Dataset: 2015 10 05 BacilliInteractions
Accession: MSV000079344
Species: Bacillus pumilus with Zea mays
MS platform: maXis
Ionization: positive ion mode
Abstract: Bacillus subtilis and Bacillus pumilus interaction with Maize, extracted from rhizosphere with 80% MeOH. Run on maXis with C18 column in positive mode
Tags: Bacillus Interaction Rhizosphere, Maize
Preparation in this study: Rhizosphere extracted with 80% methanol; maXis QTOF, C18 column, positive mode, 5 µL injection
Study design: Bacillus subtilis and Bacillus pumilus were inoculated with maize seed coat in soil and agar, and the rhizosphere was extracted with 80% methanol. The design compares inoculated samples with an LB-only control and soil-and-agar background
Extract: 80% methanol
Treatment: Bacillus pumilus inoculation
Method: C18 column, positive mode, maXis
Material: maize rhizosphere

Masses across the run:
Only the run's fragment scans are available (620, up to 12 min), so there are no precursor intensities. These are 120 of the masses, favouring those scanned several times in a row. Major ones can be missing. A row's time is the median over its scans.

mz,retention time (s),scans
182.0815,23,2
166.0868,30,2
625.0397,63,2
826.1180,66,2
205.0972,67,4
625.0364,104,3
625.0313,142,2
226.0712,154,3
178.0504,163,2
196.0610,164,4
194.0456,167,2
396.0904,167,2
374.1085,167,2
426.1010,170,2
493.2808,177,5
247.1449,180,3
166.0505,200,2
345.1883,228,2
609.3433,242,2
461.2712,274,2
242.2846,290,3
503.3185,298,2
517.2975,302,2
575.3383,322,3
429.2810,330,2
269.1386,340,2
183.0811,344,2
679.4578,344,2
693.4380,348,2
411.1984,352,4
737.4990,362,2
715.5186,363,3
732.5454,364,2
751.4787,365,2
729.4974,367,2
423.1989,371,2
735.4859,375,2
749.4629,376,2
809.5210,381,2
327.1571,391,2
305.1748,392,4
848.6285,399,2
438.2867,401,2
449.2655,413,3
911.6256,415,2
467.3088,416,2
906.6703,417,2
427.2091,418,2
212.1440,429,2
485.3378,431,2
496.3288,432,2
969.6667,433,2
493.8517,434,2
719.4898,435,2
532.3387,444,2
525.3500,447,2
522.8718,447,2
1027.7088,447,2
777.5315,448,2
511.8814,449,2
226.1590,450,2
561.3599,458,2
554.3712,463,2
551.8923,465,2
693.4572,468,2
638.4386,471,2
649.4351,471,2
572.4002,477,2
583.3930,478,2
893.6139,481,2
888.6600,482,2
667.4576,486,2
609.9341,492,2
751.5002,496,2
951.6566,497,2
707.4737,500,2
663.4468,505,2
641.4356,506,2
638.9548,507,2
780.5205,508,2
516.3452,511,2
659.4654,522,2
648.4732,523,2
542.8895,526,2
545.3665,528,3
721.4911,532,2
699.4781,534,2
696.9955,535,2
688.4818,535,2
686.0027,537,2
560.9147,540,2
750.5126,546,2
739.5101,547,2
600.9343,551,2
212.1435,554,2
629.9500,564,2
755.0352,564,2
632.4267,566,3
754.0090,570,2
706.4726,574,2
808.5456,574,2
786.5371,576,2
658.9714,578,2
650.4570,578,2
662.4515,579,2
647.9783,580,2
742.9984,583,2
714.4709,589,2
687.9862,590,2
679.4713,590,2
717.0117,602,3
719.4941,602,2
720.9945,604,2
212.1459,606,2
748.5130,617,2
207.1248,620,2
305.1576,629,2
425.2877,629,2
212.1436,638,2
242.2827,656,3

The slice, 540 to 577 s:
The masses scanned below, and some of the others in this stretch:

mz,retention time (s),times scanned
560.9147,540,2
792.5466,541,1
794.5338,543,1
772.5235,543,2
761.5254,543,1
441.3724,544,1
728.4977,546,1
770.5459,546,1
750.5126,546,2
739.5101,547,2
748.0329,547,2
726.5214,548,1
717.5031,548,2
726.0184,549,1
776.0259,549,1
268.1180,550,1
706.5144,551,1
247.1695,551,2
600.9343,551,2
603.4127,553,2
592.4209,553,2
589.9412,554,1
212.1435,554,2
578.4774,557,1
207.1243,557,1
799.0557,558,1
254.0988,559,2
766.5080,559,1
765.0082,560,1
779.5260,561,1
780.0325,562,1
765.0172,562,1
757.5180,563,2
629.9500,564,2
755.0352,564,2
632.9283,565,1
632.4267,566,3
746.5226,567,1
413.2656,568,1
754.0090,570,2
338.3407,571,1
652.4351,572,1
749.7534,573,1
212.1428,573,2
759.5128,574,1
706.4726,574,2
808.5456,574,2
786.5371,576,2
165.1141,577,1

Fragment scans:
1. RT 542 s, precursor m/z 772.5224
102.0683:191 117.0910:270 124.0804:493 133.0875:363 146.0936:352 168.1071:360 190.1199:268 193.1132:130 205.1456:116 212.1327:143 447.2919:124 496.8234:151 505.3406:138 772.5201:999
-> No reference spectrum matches. No confident formula.

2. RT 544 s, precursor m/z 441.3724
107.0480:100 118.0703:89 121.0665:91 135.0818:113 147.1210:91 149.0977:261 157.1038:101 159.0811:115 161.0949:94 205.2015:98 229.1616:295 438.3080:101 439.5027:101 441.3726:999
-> Ion formula probably C30H49O2+.

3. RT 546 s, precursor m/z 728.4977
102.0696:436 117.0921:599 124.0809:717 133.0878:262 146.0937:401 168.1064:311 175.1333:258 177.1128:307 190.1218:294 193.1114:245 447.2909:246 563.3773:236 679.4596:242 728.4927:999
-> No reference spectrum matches. No confident formula. Fragments with one fitting formula: 117.0921 C6H13O2+.

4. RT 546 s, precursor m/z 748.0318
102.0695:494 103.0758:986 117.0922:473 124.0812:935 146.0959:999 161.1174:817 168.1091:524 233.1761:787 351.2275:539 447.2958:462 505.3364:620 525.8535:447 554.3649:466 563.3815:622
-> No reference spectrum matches. No confident formula. Fragments with one fitting formula: 117.0922 C6H13O2+.

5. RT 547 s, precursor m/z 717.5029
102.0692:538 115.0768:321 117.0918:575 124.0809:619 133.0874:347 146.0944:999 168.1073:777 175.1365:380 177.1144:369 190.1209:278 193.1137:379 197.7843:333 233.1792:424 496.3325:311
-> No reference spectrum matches. No confident formula. Fragments with one fitting formula: 115.0768 C6H11O2+.

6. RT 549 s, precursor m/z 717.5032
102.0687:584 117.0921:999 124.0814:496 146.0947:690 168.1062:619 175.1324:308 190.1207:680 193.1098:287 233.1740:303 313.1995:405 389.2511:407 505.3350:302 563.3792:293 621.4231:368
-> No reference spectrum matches. No confident formula. Fragments with one fitting formula: 117.0921 C6H13O2+.

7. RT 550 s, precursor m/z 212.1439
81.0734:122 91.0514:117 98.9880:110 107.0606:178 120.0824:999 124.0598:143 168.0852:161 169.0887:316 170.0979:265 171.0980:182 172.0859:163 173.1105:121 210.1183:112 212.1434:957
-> Likely formula C15H17N ([M+H]+, ion C15H18N+). Much of the strong signal is not assigned to this ion.

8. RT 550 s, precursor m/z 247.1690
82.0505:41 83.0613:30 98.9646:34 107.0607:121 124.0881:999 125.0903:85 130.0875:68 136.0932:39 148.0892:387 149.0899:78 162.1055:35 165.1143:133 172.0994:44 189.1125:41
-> Ion formula C16H23O2+; adduct and structure open. A better scan would help confirm this. (p = 0.94)

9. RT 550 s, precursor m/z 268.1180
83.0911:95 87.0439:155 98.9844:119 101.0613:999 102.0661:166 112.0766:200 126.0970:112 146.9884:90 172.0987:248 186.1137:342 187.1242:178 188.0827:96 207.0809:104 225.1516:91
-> Ion formula probably C13H18NO5+. Much of the strong signal is not assigned to this ion.

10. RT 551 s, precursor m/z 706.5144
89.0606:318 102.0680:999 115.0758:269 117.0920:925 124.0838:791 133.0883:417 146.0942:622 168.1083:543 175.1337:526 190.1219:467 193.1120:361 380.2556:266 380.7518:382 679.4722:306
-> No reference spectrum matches. No confident formula. Fragments with one fitting formula: 117.0920 C6H13O2+, 89.0606 C4H9O2+. Commonly read as 89.0606 (polyethylene glycol unit), though other structures fit.

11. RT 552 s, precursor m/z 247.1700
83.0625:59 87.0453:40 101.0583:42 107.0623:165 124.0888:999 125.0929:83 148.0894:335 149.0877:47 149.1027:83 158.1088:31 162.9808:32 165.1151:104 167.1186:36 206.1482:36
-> Ion formula C16H23O2+; adduct and structure open. A better scan would help confirm this. (p = 0.94)

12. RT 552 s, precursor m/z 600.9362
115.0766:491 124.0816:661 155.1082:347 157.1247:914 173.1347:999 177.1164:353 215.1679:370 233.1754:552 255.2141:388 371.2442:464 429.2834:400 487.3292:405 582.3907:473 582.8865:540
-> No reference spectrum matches. No confident formula. Fragments with one fitting formula: 155.1082 C9H15O2+, 115.0766 C6H11O2+.

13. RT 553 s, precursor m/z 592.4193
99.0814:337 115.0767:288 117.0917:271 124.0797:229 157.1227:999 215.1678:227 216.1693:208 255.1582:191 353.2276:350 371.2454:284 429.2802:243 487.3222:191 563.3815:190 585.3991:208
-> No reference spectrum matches. No confident formula. Fragments with one fitting formula: 115.0767 C6H11O2+, 99.0814 C6H11O+.

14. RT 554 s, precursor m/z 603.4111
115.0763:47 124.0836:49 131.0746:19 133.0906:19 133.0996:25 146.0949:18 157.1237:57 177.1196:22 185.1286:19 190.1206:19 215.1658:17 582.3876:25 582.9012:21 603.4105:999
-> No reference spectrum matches. No confident formula. Fragments with one fitting formula: 157.1237 C9H17O2+, 115.0763 C6H11O2+.

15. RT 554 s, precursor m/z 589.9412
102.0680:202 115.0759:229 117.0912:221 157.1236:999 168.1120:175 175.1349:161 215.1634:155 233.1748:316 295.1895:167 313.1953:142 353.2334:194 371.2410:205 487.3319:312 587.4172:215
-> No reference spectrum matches. No confident formula. Fragments with one fitting formula: 157.1236 C9H17O2+.

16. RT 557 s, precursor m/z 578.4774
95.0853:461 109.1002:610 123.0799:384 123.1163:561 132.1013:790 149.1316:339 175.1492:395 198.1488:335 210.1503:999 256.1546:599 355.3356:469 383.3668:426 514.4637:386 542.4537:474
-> Ion formula probably C35H64NO5+. (p = 0.76)

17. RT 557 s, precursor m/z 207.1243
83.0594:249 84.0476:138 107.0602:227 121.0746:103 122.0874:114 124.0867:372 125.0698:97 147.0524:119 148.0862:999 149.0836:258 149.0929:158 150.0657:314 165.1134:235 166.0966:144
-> Ion formula probably C10H15N4O+. This spectrum alone may not be enough to confirm it. (p = 0.69)

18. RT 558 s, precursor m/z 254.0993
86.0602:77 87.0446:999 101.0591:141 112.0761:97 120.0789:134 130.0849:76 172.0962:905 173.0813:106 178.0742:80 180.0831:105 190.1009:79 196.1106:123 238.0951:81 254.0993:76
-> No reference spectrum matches. No confident formula. Fragments with one fitting formula: 87.0446 C4H7O2+, 86.0602 C4H8NO+.

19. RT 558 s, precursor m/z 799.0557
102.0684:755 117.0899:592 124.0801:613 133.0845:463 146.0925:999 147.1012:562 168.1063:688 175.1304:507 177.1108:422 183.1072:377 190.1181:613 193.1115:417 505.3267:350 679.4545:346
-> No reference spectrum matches. No confident formula.

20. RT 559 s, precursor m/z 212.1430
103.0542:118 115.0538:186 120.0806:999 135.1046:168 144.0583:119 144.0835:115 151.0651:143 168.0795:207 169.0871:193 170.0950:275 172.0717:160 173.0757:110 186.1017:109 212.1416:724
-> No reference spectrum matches. Ranked ion formulas (unconfirmed): C15H18N+ 0.69. If right, neutral C15H17N, [M+H]+. Fragments with one fitting formula: 120.0806 C8H10N+, 103.0542 C8H7+. Commonly read as 120.0806 (phenylalanine immonium), though other structures fit.

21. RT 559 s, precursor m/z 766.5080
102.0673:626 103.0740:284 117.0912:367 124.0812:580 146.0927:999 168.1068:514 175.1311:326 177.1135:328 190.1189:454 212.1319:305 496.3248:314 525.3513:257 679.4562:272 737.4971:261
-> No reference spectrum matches. No confident formula.

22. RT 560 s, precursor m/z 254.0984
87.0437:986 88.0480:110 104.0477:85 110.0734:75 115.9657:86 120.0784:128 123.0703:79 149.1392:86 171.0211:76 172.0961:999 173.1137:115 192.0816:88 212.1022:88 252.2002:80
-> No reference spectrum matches. No confident formula. Fragments with one fitting formula: 87.0437 C4H7O2+.

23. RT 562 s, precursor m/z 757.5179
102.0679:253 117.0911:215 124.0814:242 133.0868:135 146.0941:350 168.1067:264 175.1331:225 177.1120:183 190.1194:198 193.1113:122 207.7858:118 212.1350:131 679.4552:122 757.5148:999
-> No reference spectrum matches. No confident formula.

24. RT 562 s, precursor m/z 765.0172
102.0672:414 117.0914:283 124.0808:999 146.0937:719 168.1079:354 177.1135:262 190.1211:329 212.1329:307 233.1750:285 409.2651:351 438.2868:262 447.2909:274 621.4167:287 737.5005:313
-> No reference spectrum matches. No confident formula.

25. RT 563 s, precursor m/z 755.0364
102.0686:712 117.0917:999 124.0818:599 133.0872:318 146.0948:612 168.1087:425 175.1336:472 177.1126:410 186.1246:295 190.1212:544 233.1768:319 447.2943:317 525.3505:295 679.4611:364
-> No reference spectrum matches. No confident formula.

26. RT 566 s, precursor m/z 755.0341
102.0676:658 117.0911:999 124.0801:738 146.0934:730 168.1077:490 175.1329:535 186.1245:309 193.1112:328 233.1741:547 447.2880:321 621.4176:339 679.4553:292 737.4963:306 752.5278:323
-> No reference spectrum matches. No confident formula.

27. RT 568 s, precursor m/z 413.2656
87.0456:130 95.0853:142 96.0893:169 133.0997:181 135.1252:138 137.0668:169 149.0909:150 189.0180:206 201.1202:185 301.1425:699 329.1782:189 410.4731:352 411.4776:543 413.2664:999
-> Ion formula probably C24H38NaO4+. Much of the strong signal is not assigned to this ion.

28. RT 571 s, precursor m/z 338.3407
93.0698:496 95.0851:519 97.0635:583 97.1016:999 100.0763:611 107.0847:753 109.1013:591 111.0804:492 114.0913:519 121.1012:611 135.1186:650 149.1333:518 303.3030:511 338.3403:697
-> Likely formula C22H43NO ([M+H]+, ion C22H44NO+). (p = 0.96) Class: Fatty Acyls.

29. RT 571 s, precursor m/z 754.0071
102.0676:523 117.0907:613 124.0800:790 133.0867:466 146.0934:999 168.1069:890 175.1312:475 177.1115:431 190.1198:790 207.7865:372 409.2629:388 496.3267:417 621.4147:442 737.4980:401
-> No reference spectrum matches. No confident formula.

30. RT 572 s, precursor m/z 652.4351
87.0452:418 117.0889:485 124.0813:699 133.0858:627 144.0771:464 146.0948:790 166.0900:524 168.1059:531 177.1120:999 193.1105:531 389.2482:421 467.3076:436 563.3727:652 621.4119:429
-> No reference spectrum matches. No confident formula. Fragments with one fitting formula: 87.0452 C4H7O2+.

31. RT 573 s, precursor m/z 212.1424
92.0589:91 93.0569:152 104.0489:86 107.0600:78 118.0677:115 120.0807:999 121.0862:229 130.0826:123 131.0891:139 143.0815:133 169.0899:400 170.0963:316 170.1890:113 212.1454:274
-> Likely formula C15H17N ([M+H]+, ion C15H18N+). (p = 0.81)

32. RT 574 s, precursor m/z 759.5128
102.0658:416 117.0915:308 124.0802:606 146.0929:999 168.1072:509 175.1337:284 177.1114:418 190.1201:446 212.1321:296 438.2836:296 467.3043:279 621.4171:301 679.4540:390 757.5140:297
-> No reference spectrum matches. No confident formula.

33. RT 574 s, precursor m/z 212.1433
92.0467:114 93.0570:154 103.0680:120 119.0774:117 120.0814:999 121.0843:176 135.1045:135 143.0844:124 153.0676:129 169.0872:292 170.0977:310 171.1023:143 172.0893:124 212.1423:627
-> Likely formula C15H17N ([M+H]+, ion C15H18N+).

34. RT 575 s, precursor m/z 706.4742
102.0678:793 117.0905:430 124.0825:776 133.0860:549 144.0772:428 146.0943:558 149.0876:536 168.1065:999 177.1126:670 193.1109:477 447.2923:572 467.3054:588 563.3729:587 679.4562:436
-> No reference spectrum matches. No confident formula.

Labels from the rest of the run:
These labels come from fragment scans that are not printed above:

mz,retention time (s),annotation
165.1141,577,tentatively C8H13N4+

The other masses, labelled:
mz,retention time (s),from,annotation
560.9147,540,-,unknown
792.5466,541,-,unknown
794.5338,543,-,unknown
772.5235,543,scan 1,unknown
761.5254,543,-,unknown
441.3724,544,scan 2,tentatively C30H49O2+
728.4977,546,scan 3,unknown
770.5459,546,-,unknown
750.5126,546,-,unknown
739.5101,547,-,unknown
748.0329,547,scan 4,unknown
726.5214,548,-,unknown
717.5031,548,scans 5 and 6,unknown
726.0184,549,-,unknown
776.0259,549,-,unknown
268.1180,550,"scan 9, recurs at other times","tentatively C13H18NO5+ (the spectrum may be mixed) (perhaps background, or a peak's tail)"
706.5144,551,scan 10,unknown
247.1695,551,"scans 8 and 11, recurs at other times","probably C16H23O2+ (perhaps background, or a peak's tail)"
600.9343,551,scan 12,unknown
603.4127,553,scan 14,unknown
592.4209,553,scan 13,unknown
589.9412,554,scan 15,unknown
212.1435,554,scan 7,probably C15H17N [M+H]+ (the spectrum may be mixed)
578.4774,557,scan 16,tentatively C35H64NO5+
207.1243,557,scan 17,tentatively C10H15N4O+
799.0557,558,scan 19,unknown
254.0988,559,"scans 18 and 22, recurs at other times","unknown (perhaps background, or a peak's tail)"
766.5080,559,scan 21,unknown
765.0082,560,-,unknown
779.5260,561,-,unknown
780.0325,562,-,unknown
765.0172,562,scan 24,unknown
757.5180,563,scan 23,unknown
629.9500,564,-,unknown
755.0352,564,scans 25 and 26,unknown
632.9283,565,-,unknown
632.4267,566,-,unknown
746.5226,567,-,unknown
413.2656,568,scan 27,tentatively C24H38NaO4+ (the spectrum may be mixed)
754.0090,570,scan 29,unknown
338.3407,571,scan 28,probably C22H43NO [M+H]+
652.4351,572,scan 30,unknown
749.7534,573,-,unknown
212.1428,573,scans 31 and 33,probably C15H17N [M+H]+
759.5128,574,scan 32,unknown
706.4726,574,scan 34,unknown
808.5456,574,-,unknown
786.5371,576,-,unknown